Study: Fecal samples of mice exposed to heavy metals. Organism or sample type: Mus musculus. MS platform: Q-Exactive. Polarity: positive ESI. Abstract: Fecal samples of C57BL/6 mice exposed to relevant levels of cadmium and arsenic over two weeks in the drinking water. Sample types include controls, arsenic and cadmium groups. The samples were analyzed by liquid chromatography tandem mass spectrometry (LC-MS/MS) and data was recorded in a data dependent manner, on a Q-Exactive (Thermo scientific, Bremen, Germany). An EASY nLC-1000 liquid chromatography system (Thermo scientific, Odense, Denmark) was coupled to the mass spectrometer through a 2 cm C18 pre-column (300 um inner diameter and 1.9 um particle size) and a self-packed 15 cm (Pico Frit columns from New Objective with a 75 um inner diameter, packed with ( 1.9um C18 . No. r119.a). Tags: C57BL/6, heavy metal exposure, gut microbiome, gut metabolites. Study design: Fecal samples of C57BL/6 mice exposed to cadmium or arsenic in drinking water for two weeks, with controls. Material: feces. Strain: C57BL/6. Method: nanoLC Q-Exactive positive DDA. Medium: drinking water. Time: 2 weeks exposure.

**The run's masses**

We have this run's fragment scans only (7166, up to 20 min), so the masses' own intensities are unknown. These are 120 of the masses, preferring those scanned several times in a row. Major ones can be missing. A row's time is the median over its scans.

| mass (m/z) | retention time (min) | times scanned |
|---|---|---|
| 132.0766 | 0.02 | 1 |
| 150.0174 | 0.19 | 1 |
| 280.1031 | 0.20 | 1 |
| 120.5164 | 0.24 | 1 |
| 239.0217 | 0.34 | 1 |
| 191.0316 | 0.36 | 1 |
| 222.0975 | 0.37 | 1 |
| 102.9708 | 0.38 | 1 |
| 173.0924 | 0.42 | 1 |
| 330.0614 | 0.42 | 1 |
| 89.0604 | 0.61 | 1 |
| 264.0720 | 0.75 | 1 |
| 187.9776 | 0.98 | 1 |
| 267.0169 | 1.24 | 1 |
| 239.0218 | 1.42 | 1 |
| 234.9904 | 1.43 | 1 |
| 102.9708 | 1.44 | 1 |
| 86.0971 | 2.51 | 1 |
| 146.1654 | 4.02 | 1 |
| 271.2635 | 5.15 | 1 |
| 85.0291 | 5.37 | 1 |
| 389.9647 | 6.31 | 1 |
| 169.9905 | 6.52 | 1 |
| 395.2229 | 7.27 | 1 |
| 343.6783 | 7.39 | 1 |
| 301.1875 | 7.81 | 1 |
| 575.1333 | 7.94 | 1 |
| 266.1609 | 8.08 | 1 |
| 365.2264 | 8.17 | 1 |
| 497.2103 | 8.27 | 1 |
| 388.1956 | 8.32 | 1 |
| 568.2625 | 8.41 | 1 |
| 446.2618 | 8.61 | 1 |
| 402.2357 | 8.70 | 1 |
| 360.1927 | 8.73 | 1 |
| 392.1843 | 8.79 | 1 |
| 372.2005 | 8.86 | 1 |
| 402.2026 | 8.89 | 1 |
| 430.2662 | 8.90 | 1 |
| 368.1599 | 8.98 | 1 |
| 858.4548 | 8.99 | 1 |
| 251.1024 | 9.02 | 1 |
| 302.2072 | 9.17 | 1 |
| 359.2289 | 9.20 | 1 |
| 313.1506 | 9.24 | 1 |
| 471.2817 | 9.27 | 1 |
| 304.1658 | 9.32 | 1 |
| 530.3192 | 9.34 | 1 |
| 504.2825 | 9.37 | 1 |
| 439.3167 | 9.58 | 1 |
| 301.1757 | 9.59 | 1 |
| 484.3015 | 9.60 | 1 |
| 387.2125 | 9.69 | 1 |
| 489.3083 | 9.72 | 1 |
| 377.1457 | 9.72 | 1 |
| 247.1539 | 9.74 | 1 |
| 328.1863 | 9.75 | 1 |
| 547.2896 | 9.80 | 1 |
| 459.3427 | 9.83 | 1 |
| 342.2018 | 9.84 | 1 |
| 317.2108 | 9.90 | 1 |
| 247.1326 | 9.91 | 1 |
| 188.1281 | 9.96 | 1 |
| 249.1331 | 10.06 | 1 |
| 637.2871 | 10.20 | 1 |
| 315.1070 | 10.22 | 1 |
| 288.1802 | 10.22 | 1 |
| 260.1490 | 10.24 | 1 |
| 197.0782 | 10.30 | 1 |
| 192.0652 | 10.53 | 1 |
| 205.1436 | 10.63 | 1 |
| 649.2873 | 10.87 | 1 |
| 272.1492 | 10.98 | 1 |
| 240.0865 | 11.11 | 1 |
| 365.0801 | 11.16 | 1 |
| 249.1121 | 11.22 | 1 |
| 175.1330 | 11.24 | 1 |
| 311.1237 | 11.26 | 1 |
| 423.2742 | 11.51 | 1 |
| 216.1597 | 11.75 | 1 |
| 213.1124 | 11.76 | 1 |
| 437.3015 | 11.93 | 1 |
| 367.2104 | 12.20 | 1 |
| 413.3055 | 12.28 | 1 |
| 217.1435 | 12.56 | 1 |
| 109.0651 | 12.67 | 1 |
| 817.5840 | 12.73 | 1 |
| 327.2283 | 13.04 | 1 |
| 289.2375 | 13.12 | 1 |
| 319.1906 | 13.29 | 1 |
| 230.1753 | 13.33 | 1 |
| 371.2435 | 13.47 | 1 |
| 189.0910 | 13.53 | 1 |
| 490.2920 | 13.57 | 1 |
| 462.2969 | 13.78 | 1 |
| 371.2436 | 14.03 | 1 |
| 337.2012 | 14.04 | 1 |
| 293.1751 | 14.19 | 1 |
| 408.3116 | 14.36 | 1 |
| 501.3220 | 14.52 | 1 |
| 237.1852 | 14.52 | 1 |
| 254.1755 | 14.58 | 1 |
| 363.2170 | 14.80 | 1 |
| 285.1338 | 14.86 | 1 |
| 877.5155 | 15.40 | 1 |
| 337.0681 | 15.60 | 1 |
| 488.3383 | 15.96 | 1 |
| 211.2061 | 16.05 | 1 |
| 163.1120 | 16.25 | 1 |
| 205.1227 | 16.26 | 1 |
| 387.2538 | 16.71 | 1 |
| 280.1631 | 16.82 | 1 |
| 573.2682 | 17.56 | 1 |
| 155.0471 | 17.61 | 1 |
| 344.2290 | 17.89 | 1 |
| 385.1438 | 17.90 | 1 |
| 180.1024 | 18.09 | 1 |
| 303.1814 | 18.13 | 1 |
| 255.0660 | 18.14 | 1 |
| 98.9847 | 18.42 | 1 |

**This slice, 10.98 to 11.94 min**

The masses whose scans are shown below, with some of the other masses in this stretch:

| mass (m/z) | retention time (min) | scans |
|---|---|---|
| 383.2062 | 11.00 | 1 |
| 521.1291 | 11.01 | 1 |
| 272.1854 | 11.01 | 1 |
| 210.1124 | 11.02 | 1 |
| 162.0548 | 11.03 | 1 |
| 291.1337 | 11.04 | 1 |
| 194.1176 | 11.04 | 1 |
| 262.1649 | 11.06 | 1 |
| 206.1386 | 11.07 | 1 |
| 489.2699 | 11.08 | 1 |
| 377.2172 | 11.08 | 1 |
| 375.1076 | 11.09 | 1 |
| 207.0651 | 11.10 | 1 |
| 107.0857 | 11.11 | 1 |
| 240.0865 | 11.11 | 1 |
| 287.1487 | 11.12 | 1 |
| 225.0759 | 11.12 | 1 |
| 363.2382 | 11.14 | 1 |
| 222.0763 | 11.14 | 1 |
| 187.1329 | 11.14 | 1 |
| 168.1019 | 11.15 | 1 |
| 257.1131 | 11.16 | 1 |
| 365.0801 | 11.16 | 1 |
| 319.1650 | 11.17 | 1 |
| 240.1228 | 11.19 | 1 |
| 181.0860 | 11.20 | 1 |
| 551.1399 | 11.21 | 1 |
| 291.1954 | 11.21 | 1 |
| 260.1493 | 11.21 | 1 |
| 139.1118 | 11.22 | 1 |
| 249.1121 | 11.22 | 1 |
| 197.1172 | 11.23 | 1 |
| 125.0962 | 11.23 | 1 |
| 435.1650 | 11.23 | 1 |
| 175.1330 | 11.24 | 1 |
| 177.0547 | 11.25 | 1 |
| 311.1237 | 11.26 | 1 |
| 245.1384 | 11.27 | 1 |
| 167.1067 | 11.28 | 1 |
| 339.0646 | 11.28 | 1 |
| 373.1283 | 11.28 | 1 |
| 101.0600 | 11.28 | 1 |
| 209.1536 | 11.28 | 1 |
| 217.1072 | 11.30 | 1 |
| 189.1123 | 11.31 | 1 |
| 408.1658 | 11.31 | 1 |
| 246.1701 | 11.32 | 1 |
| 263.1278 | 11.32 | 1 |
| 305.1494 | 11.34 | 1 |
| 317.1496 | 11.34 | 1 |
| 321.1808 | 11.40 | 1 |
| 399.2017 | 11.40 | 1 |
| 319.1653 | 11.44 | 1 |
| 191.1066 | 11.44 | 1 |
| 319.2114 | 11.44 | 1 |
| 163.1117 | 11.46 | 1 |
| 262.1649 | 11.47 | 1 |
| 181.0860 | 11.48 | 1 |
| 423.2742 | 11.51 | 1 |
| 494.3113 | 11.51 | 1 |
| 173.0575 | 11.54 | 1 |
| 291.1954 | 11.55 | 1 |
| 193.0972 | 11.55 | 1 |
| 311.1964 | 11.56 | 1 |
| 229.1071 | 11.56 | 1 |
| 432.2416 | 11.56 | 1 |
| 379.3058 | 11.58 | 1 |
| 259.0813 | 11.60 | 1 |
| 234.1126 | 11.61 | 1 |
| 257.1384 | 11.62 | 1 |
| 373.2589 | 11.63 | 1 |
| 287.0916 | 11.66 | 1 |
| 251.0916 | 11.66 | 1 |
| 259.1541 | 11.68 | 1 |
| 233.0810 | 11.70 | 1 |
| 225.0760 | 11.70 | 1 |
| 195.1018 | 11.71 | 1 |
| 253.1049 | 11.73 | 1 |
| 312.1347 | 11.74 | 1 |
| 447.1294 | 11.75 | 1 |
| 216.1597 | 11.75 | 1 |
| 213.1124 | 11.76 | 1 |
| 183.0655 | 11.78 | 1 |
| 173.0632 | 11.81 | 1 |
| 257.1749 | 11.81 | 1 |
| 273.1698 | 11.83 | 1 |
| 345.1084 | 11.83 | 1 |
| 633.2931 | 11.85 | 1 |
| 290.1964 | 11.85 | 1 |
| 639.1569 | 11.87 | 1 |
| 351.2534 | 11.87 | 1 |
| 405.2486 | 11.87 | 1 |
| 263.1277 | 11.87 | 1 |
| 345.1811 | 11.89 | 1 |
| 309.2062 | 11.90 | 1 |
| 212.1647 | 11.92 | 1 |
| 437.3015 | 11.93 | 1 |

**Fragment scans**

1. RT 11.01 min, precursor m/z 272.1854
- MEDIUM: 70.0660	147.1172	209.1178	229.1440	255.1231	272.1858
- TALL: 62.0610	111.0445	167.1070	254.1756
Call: Tentative composition C14H26NO4+. Confidence 0.75.
Annotated peaks: 272.1858 C14H26NO4+ (precursor); 254.1756 C14H24NO3+ (H2O lost); 229.1440 C12H21O4+ (C2H5N lost); 209.1178 C12H17O3+; 167.1070 C10H15O2+; 147.1172 C11H15+; 111.0445 C6H7O2+; 70.0660 C4H8N+; 62.0610 C2H8NO+

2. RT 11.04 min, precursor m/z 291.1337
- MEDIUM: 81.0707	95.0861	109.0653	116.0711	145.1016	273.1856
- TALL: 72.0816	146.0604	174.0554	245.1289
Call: Ion C15H19N2O4+, likely [M+H]+ of C15H18N2O4; structure open. Confidence 0.93. Likely class: Carboxylic acids and derivatives.
Annotated peaks: 245.1289 C14H17N2O2+ (CH2O2 lost); 174.0554 C10H8NO2+; 146.0604 C9H8NO+; 145.1016 C11H13+; 116.0711 C5H10NO2+; 109.0653 C7H9O+; 95.0861 C7H11+; 81.0707 C6H9+; 72.0816 C4H10N+

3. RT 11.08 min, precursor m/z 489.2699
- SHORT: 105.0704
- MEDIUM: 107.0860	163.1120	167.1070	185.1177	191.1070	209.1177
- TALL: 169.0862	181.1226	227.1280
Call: Ion formula C24H41O10+; adduct and structure open. Confidence 0.99.
Annotated peaks: 227.1280 C12H19O4+; 209.1177 C12H17O3+; 191.1070 C12H15O2+; 185.1177 C10H17O3+; 181.1226 C11H17O2+; 169.0862 C9H13O3+; 167.1070 C10H15O2+; 163.1120 C11H15O+; 107.0860 C8H11+

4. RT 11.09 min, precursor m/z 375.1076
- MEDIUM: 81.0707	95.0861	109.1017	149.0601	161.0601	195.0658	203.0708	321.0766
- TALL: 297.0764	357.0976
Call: Ion formula C19H19O8+; adduct and structure open. Confidence 0.99.
Annotated peaks: 357.0976 C19H17O7+ (H2O lost); 321.0766 C19H13O5+ (3 H2O lost); 297.0764 C17H13O5+ (C2H6O3 lost); 203.0708 C12H11O3+; 195.0658 C10H11O4+; 161.0601 C10H9O2+; 149.0601 C9H9O2+; 109.1017 C8H13+; 95.0861 C7H11+; 81.0707 C6H9+

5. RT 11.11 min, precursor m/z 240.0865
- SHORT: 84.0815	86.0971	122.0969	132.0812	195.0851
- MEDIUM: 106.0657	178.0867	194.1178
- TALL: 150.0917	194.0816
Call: Ion C11H14NO5+, likely [M+H]+ of C11H13NO5; structure open. Confidence 0.86.
Annotated peaks: 194.0816 C10H12NO3+ (CH2O2 lost); 178.0867 C10H12NO2+ (CH2O3 lost); 150.0917 C9H12NO+ (C2H2O4 lost); 122.0969 C8H12N+; 106.0657 C7H8N+

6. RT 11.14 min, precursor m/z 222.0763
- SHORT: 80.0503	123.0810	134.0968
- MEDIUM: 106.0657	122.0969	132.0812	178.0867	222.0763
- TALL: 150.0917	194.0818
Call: Comes out with scan 5, and the two masses fit one molecule, C11H13NO5, as [M+H]+ there and [M+H-H2O]+ here. That would make the ion C11H12NO4+.
Annotated peaks: 222.0763 C11H12NO4+ (precursor); 194.0818 C10H12NO3+ (CO lost); 178.0867 C10H12NO2+ (CO2 lost); 150.0917 C9H12NO+ (C2O3 lost); 134.0968 C9H12N+ (C2O4 lost); 132.0812 C9H10N+ (C2H2O4 lost); 123.0810 C8H11O+ (C3HNO3 lost); 122.0969 C8H12N+ (C3O4 lost); 106.0657 C7H8N+; 80.0503 C5H6N+

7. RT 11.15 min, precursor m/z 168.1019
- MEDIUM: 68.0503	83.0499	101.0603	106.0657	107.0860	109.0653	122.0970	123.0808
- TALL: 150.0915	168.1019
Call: Ion C9H14NO2+, likely [M+H]+ of C9H13NO2; structure open. Confidence 0.95.
Annotated peaks: 168.1019 C9H14NO2+ (precursor); 150.0915 C9H12NO+ (H2O lost); 123.0808 C8H11O+ (CH3NO lost); 122.0970 C8H12N+ (CH2O2 lost); 109.0653 C7H9O+ (C2H5NO lost); 107.0860 C8H11+ (CH3NO2 lost); 106.0657 C7H8N+ (C2H6O2 lost); 101.0603 C5H9O2+ (C4H5N lost); 83.0499 C5H7O+ (C4H7NO lost); 68.0503 C4H6N+
Structure candidates for C9H13NO2 [M+H]+, most likely first: 0.26 5-pyrrol-1-ylpentanoic acid, O=C(O)CCCCn1cccc1; 0.07 3-methyl-4-(1H-pyrrol-2-yl)butanoic acid, CC(CC(=O)O)Cc1ccc[nH]1; 0.05 3-methyl-4-(1H-pyrrol-3-yl)butanoic acid, CC(CC(=O)O)Cc1cc[nH]c1; 0.04 3-methyl-4-pyrrol-1-ylbutanoic acid, CC(CC(=O)O)Cn1cccc1; 0.58 other

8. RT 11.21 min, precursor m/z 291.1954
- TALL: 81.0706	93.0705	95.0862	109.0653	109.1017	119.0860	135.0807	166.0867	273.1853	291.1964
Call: Ion formula C18H27O3+; adduct and structure open. Confidence 1.00.
Annotated peaks: 291.1964 C18H27O3+ (precursor); 273.1853 C18H25O2+ (H2O lost); 135.0807 C9H11O+; 119.0860 C9H11+; 109.1017 C8H13+; 109.0653 C7H9O+; 95.0862 C7H11+; 93.0705 C7H9+; 81.0706 C6H9+

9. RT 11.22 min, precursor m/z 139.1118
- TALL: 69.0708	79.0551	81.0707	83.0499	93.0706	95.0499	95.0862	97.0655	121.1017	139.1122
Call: Ion formula C9H15O+; adduct and structure open. Confidence 1.00.
Annotated peaks: 139.1122 C9H15O+ (precursor); 121.1017 C9H13+ (H2O lost); 97.0655 C6H9O+ (C3H6 lost); 95.0862 C7H11+ (C2H4O lost); 95.0499 C6H7O+ (C3H8 lost); 93.0706 C7H9+ (C2H6O lost); 83.0499 C5H7O+ (C4H8 lost); 81.0707 C6H9+ (C3H6O lost); 79.0551 C6H7+ (C3H8O lost); 69.0708 C5H9+ (C4H6O lost)

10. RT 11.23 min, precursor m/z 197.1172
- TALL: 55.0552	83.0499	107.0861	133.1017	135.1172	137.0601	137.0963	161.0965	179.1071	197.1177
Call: Ion formula C11H17O3+; adduct and structure open. Confidence 1.00.
Annotated peaks: 197.1177 C11H17O3+ (precursor); 179.1071 C11H15O2+ (H2O lost); 161.0965 C11H13O+ (2 H2O lost); 137.0963 C9H13O+ (C2H4O2 lost); 137.0601 C8H9O2+ (C3H8O lost); 135.1172 C10H15+ (CH2O3 lost); 133.1017 C10H13+ (CH2O2 + H2O lost); 107.0861 C8H11+ (C3H6O3 lost); 83.0499 C5H7O+; 55.0552 C4H7+

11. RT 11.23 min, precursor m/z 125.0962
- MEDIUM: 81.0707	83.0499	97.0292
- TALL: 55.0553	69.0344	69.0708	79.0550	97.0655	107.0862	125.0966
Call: Ion formula C8H13O+; adduct and structure open. Confidence 1.00.
Annotated peaks: 125.0966 C8H13O+ (precursor); 107.0862 C8H11+ (H2O lost); 97.0655 C6H9O+ (C2H4 lost); 83.0499 C5H7O+ (C3H6 lost); 81.0707 C6H9+ (C2H4O lost); 79.0550 C6H7+ (C2H6O lost); 69.0708 C5H9+ (C3H4O lost); 69.0344 C4H5O+ (C4H8 lost); 55.0553 C4H7+ (C4H6O lost)

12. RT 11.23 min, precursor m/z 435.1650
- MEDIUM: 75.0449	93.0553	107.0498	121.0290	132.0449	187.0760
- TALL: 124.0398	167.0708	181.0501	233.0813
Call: Ion C22H27O9+, likely [M+H]+ of C22H26O9; structure open. Confidence 0.86.
Annotated peaks: 233.0813 C13H13O4+; 187.0760 C12H11O2+; 181.0501 C9H9O4+; 167.0708 C9H11O3+; 121.0290 C7H5O2+; 107.0498 C7H7O+; 93.0553 C3H9O3+; 75.0449 C3H7O2+
Structure candidates for C22H26O9 [M+H]+, most likely first: 0.50 Ciwujiatone, COc1cc(C(=O)C2COC(c3cc(OC)c(O)c(OC)c3)C2CO)cc(OC)c1O; 0.50 other

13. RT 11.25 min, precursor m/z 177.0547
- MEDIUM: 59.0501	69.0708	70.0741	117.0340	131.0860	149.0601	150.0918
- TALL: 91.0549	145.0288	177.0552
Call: Ion formula C10H9O3+; adduct and structure open. Confidence 0.94.
Annotated peaks: 177.0552 C10H9O3+ (precursor); 149.0601 C9H9O2+ (CO lost); 145.0288 C9H5O2+ (CH4O lost); 117.0340 C8H5O+ (C2H4O2 lost); 91.0549 C7H7+ (C3H2O3 lost)

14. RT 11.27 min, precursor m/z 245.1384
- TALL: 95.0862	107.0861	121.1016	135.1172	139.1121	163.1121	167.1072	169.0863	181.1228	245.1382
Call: Ion C12H21O5+, likely [M+H]+ of C12H20O5; structure open. Confidence 0.91.
Annotated peaks: 245.1382 C12H21O5+ (precursor); 181.1228 C11H17O2+ (CH2O2 + H2O lost); 169.0863 C9H13O3+ (C3H8O2 lost); 167.1072 C10H15O2+ (C2H6O3 lost); 163.1121 C11H15O+; 139.1121 C9H15O+; 135.1172 C10H15+; 121.1016 C9H13+; 107.0861 C8H11+; 95.0862 C7H11+

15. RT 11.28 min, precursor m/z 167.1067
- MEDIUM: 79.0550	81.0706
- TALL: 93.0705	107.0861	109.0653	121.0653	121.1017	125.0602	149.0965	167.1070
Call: Ion formula C10H15O2+; adduct and structure open. Confidence 1.00.
Annotated peaks: 167.1070 C10H15O2+ (precursor); 149.0965 C10H13O+ (H2O lost); 125.0602 C7H9O2+ (C3H6 lost); 121.1017 C9H13+ (CH2O2 lost); 121.0653 C8H9O+ (C2H6O lost); 109.0653 C7H9O+ (C3H6O lost); 107.0861 C8H11+ (C2H4O2 lost); 93.0705 C7H9+ (C3H6O2 lost); 81.0706 C6H9+ (C4H6O2 lost); 79.0550 C6H7+ (C4H8O2 lost)

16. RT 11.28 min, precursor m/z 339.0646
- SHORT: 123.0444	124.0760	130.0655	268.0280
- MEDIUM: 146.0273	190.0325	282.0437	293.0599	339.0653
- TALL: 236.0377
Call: Tentative composition C14H15N2O6S+. Confidence 0.79.
Annotated peaks: 339.0653 C14H15N2O6S+ (precursor); 293.0599 C13H13N2O4S+ (CH2O2 lost); 282.0437 C12H12NO5S+ (C2H3NO lost); 236.0377 C11H10NO3S+; 190.0325 C10H8NOS+; 146.0273 C5H8NO2S+; 130.0655 C9H8N+

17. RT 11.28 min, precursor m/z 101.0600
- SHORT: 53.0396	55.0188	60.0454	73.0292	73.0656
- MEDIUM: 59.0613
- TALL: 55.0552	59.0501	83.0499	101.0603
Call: Ion formula C5H9O2+; adduct and structure open. Confidence 1.00. Likely class: Lactones.
Annotated peaks: 101.0603 C5H9O2+ (precursor); 83.0499 C5H7O+ (H2O lost); 59.0501 C3H7O+ (C2H2O lost); 55.0552 C4H7+ (CH2O2 lost)

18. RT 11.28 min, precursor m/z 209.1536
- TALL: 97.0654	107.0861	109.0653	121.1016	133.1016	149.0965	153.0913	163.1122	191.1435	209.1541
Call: Ion formula C13H21O2+; adduct and structure open. Confidence 1.00.
Annotated peaks: 209.1541 C13H21O2+ (precursor); 191.1435 C13H19O+ (H2O lost); 163.1122 C11H15O+ (C2H6O lost); 153.0913 C9H13O2+ (C4H8 lost); 149.0965 C10H13O+ (C3H8O lost); 133.1016 C10H13+ (C3H8O2 lost); 121.1016 C9H13+ (C4H8O2 lost); 109.0653 C7H9O+; 107.0861 C8H11+; 97.0654 C6H9O+

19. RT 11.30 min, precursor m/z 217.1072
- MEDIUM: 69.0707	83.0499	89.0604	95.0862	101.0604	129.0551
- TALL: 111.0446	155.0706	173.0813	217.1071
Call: Ion formula C10H17O5+; adduct and structure open. Confidence 0.99.
Annotated peaks: 217.1071 C10H17O5+ (precursor); 173.0813 C8H13O4+ (C2H4O lost); 155.0706 C8H11O3+ (C2H6O2 lost); 129.0551 C6H9O3+ (C4H8O2 lost); 111.0446 C6H7O2+; 101.0604 C5H9O2+; 95.0862 C7H11+; 89.0604 C4H9O2+; 83.0499 C5H7O+; 69.0707 C5H9+

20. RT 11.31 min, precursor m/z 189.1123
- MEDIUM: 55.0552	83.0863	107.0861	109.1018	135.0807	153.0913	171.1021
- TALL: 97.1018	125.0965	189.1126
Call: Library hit: Azelaic acid; C9H16O4; [M+H]+; O=C(O)CCCCCCCC(=O)O. Shorthand FA 9:1;O2. Belongs to Lipids and lipid-like molecules / Fatty Acyls.
Annotated peaks: 189.1126 C9H17O4+ (precursor); 171.1021 C9H15O3+ (H2O lost); 153.0913 C9H13O2+ (2 H2O lost); 135.0807 C9H11O+ (3 H2O lost); 125.0965 C8H13O+ (CH2O2 + H2O lost); 107.0861 C8H11+; 97.1018 C7H13+ (C2H4O4 lost); 83.0863 C6H11+; 55.0552 C4H7+

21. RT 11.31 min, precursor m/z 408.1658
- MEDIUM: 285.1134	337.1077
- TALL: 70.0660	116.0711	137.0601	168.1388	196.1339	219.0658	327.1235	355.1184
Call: Ion formula C20H26NO8+; adduct and structure open. Confidence 0.97.
Annotated peaks: 355.1184 C20H19O6+ (2 H2O + NH3 lost); 337.1077 C20H17O5+; 327.1235 C19H19O5+; 285.1134 C17H17O4+; 219.0658 C12H11O4+; 196.1339 C11H18NO2+; 168.1388 C10H18NO+; 137.0601 C8H9O2+

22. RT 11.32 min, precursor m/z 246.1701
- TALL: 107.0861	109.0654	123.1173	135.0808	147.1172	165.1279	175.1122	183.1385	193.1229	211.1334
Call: Ion formula C12H24NO4+; adduct and structure open. Confidence 1.00.
Annotated peaks: 211.1334 C12H19O3+ (H2O + NH3 lost); 193.1229 C12H17O2+ (2 H2O + NH3 lost); 183.1385 C11H19O2+ (CH5NO2 lost); 175.1122 C12H15O+; 165.1279 C11H17O+; 147.1172 C11H15+; 135.0808 C9H11O+; 123.1173 C9H15+; 109.0654 C7H9O+; 107.0861 C8H11+

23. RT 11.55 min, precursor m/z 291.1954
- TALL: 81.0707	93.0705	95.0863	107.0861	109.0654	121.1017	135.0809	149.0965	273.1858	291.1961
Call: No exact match. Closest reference: FA 18:3;O2 ([M+H-H2O]+ 293.2111), shifted by -2.0157 (-H2). Ion formula C18H27O3+. The scaffold is a hypothesis.
Annotated peaks: 291.1961 C18H27O3+ (precursor); 273.1858 C18H25O2+ (H2O lost); 149.0965 C10H13O+; 135.0809 C9H11O+; 121.1017 C9H13+; 109.0654 C7H9O+; 107.0861 C8H11+; 95.0863 C7H11+; 93.0705 C7H9+; 81.0707 C6H9+

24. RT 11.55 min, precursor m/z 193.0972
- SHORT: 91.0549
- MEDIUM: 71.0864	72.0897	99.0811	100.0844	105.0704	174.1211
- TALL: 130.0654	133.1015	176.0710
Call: Ion formula C10H13N2O2+; adduct and structure open. Confidence 0.99.
Annotated peaks: 176.0710 C10H10NO2+ (NH3 lost); 130.0654 C9H8N+ (CH5NO2 lost); 105.0704 C8H9+ (C2H4N2O2 lost); 99.0811 C6H11O+ (C4H2N2O lost); 91.0549 C7H7+
Structure candidates for C10H9NO2 [M+NH4]+, most likely first: 0.49 Indole-3-acetic acid, O=C(O)Cc1c[nH]c2ccccc12; 0.51 other

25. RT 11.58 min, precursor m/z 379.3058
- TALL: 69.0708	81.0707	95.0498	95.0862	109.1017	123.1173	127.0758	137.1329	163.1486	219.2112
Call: Ion formula C20H43O6+; adduct and structure open. This ion alone may not settle the call. Confidence 0.96.
Annotated peaks: 163.1486 C12H19+; 137.1329 C10H17+; 127.0758 C7H11O2+; 123.1173 C9H15+; 109.1017 C8H13+; 95.0862 C7H11+; 95.0498 C6H7O+; 81.0707 C6H9+; 69.0708 C5H9+

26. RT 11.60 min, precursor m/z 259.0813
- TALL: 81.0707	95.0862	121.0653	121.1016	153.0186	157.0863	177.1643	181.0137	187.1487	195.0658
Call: Tentative composition C11H15O7+. Confidence 0.74.
Annotated peaks: 195.0658 C10H11O4+ (CH2O2 + H2O lost); 181.0137 C8H5O5+; 157.0863 C8H13O3+; 153.0186 C7H5O4+; 121.0653 C8H9O+; 95.0862 C7H11+; 81.0707 C6H9+

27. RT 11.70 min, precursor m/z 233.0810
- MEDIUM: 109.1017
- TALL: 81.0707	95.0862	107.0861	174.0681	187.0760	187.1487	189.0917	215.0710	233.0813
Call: Ion formula C13H13O4+; adduct and structure open. Confidence 1.00.
Annotated peaks: 233.0813 C13H13O4+ (precursor); 215.0710 C13H11O3+ (H2O lost); 189.0917 C12H13O2+ (CO2 lost); 187.0760 C12H11O2+ (CH2O2 lost); 174.0681 C11H10O2+•; 81.0707 C6H9+

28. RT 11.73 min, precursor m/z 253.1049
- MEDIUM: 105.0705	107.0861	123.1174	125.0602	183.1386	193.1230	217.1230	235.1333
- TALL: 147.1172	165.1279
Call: Ion C11H18NaO5+, likely [M+Na]+ of C11H18O5; structure open. A better scan would help confirm this. Confidence 0.77.
Annotated peaks: 125.0602 C7H9O2+; 123.1174 C9H15+; 107.0861 C8H11+; 105.0705 C8H9+

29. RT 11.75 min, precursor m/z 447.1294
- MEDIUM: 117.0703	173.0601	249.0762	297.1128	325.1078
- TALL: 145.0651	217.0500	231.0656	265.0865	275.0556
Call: Ion C22H23O10+, likely [M+H]+ of C22H22O10; structure open. Confidence 0.97.
Annotated peaks: 325.1078 C19H17O5+; 297.1128 C18H17O4+; 275.0556 C14H11O6+; 265.0865 C17H13O3+; 249.0762 C13H13O5+; 231.0656 C13H11O4+; 217.0500 C12H9O4+; 173.0601 C11H9O2+; 145.0651 C10H9O+; 117.0703 C9H9+
Structure candidates for C22H22O10 [M+H]+, most likely first: 0.11 COc1cc(C2c3c(cc(OC)c(O)c3OC)C=C(C(=O)O)C2C(=O)O)cc(OC)c1O; 0.09 COc1cc(C=C2C(=O)OC(c3cc(OC)c(O)c(OC)c3)C2C(=O)O)cc(OC)c1O; 0.05 COC1=CC(=CC(C(=O)O)C(=Cc2cc(OC)c(O)c(OC)c2)C(=O)O)C=C(OC)C1=O; 0.75 other

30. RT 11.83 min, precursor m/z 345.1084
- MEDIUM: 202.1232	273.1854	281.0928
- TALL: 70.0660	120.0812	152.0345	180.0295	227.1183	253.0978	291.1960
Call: Ion C17H17N2O6+, likely [M+H]+ of C17H16N2O6; structure open. Confidence 0.94. Likely class: Carboxylic acids and derivatives.
Annotated peaks: 281.0928 C16H13N2O3+ (CH2O2 + H2O lost); 253.0978 C15H13N2O2+ (C2H4O4 lost); 227.1183 C14H15N2O+; 180.0295 C8H6NO4+; 152.0345 C7H6NO3+; 120.0812 C8H10N+; 70.0660 C4H8N+

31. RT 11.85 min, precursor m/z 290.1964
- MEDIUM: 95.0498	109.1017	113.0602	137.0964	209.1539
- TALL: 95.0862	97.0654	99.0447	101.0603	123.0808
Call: Ion C14H28NO5+, likely [M+NH4]+ of C14H24O5; structure open. A better scan would help confirm this. Confidence 0.90.
Annotated peaks: 209.1539 C13H21O2+; 137.0964 C9H13O+; 123.0808 C8H11O+; 113.0602 C6H9O2+; 109.1017 C8H13+; 101.0603 C5H9O2+; 99.0447 C5H7O2+; 97.0654 C6H9O+; 95.0862 C7H11+; 95.0498 C6H7O+

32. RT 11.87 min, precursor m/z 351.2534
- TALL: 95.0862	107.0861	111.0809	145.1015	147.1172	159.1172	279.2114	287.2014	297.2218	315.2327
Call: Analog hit: Alfaxalone | CC(=O)C1CCC2C3CCC4CC(O)CCC4(C)C3C(=O)CC12C | [M+H]+ | delta +18.0106 | +H2O. Ion formula C21H35O4+. The formula is firmer than the structure.
Annotated peaks: 315.2327 C21H31O2+ (2 H2O lost); 297.2218 C21H29O+ (3 H2O lost); 279.2114 C21H27+; 159.1172 C12H15+; 147.1172 C11H15+; 145.1015 C11H13+; 111.0809 C7H11O+; 107.0861 C8H11+; 95.0862 C7H11+

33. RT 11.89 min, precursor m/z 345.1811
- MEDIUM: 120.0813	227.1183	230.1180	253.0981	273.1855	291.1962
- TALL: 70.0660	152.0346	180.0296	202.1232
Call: Ion C19H25N2O4+, likely [M+H]+ of C19H24N2O4; structure open. Confidence 0.90.
Annotated peaks: 273.1855 C18H25O2+ (CN2O2 lost); 230.1180 C14H16NO2+; 227.1183 C14H15N2O+; 202.1232 C13H16NO+; 180.0296 C8H6NO4+; 152.0346 C7H6NO3+; 120.0813 C8H10N+; 70.0660 C4H8N+

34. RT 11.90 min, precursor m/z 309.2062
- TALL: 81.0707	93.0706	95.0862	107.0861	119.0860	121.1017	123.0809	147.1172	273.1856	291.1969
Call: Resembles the [M+H-H2O]+ spectrum of FA 18:3;O2 (m/z 293.2111); the precursor differs by +O. Ion formula C18H29O4+. The formula is firmer than the structure.
Annotated peaks: 291.1969 C18H27O3+ (H2O lost); 147.1172 C11H15+; 123.0809 C8H11O+; 121.1017 C9H13+; 119.0860 C9H11+; 107.0861 C8H11+; 95.0862 C7H11+; 93.0706 C7H9+; 81.0707 C6H9+

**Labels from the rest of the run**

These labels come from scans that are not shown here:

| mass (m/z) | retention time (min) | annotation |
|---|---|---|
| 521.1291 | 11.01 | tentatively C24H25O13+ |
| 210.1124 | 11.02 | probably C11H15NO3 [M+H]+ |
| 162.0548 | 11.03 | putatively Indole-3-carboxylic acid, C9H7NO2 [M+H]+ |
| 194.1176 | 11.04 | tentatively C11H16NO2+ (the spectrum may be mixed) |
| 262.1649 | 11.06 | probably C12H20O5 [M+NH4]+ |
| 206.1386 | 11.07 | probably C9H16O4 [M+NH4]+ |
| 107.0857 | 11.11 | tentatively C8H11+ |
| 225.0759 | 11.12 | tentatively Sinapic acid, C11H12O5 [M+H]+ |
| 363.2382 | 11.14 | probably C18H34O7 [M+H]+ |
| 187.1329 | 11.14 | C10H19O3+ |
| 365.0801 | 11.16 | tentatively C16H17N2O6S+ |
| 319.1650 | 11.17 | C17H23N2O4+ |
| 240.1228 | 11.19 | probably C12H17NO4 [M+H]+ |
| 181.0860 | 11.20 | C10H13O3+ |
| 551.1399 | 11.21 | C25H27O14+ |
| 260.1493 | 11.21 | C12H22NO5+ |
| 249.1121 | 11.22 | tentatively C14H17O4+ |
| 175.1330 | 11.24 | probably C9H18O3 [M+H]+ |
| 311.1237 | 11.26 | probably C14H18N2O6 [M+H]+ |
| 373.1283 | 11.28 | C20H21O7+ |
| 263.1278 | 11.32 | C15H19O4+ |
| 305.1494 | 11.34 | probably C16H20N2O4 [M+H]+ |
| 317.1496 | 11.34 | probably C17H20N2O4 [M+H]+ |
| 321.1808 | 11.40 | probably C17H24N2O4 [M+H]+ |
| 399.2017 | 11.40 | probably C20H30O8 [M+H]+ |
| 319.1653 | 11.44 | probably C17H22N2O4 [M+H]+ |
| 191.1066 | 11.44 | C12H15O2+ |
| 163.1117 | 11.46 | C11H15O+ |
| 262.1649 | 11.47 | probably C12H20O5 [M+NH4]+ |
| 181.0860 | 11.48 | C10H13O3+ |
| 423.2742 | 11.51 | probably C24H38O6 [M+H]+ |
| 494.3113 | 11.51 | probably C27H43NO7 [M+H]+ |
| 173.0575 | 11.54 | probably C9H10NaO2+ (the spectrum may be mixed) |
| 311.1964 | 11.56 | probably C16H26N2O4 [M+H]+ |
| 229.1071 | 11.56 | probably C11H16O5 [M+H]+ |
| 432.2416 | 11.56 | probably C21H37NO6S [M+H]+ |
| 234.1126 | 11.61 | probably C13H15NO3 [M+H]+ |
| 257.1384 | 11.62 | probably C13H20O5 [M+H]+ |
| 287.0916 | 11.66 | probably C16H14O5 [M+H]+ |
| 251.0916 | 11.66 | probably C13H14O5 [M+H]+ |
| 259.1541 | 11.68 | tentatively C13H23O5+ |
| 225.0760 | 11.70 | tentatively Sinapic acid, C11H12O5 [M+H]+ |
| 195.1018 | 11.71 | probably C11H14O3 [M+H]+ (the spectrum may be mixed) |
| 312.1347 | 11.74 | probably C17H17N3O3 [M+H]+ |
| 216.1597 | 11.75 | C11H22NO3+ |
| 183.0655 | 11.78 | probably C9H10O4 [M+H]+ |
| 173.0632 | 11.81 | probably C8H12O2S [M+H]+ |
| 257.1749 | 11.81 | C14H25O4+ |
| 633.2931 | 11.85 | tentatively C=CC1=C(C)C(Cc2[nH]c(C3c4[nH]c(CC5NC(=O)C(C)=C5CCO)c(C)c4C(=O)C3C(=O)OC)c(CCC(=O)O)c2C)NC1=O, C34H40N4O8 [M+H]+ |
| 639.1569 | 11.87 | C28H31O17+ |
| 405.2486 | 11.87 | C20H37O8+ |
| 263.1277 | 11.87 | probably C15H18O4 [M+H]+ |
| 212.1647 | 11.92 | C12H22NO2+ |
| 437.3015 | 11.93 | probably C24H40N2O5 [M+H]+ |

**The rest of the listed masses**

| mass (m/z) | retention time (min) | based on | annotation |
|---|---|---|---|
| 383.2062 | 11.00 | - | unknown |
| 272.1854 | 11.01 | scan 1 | tentatively C14H26NO4+ |
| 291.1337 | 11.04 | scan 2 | probably C15H18N2O4 [M+H]+ |
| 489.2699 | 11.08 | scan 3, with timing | probably [2M+H]+ of the molecule that gives 262.1649 (C12H20O5) |
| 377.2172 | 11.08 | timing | probably [2M+H]+ of the molecule that gives 206.1386 (C9H16O4) |
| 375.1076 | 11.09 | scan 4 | C19H19O8+ |
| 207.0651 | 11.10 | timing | probably [M+H-H2O]+ of the molecule that gives 225.0759 (tentatively Sinapic acid) |
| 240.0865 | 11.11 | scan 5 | probably C11H13NO5 [M+H]+ |
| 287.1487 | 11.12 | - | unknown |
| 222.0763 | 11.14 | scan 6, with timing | probably [M+H-H2O]+ of the molecule that gives 240.0865 (C11H13NO5) |
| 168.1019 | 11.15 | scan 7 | probably C9H13NO2 [M+H]+ |
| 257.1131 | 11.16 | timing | probably [M+NH4]+ of the molecule that gives 240.0865 (C11H13NO5) |
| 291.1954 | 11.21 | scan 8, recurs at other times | C18H27O3+ (perhaps background, or a peak's tail) |
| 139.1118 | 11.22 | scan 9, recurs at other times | C9H15O+ (perhaps background, or a peak's tail) |
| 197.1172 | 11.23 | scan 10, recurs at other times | C11H17O3+ (perhaps background, or a peak's tail) |
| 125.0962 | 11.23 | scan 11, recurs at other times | C8H13O+ (perhaps background, or a peak's tail) |
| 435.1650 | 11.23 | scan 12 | probably C22H26O9 [M+H]+ |
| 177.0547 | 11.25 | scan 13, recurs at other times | C10H9O3+ (perhaps background, or a peak's tail) |
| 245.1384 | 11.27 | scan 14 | probably C12H20O5 [M+H]+ |
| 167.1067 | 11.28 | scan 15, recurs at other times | C10H15O2+ (perhaps background, or a peak's tail) |
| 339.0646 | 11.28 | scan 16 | tentatively C14H15N2O6S+ |
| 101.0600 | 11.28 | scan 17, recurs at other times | C5H9O2+ (perhaps background, or a peak's tail) |
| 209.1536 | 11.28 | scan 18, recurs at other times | C13H21O2+ (perhaps background, or a peak's tail) |
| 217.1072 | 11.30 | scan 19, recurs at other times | C10H17O5+ (perhaps background, or a peak's tail) |
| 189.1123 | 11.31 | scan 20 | putatively Azelaic acid, C9H16O4 [M+H]+ |
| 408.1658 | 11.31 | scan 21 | C20H26NO8+ |
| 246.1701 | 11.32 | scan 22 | C12H24NO4+ |
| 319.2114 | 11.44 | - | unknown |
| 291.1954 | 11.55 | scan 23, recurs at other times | C18H27O3+ (perhaps background, or a peak's tail) |
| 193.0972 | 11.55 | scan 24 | C10H13N2O2+ |
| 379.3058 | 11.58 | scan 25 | probably C20H43O6+ |
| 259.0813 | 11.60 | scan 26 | tentatively C11H15O7+ |
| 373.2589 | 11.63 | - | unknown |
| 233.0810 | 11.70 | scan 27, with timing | probably [M+H-H2O]+ of the molecule that gives 251.0916 (C13H14O5) |
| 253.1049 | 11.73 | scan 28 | probably C11H18O5 [M+Na]+ |
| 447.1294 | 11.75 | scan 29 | probably C22H22O10 [M+H]+ |
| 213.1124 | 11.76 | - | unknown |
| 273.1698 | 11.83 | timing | probably [M+H]+ of the molecule that gives 290.1964 (C14H24O5) |
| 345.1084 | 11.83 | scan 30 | probably C17H16N2O6 [M+H]+ |
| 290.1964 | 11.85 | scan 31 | probably C14H24O5 [M+NH4]+ |
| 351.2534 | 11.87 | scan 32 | C21H35O4+ |
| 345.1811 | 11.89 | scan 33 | probably C19H24N2O4 [M+H]+ |
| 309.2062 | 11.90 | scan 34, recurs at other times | C18H29O4+ (perhaps background, or a peak's tail) |

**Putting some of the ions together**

- At 11.06 min, 2 masses probably come from one molecule, C12H20O5: 262.1649 [M+NH4]+ and 489.2699 [2M+H]+.
- At 11.07 min, 2 masses probably come from one molecule, C9H16O4: 206.1386 [M+NH4]+ and 377.2172 [2M+H]+.
- At 11.11 min, 3 masses probably come from one molecule, C11H13NO5: 240.0865 [M+H]+, 257.1131 [M+NH4]+ and 222.0763 [M+H-H2O]+.
- At 11.12 min, 2 masses probably come from one molecule, tentatively Sinapic acid (C11H12O5): 225.0759 [M+H]+ and 207.0651 [M+H-H2O]+.
- At 11.66 min, 2 masses probably come from one molecule, C13H14O5: 251.0916 [M+H]+ and 233.0810 [M+H-H2O]+.
- At 11.85 min, 2 masses probably come from one molecule, C14H24O5: 290.1964 [M+NH4]+ and 273.1698 [M+H]+.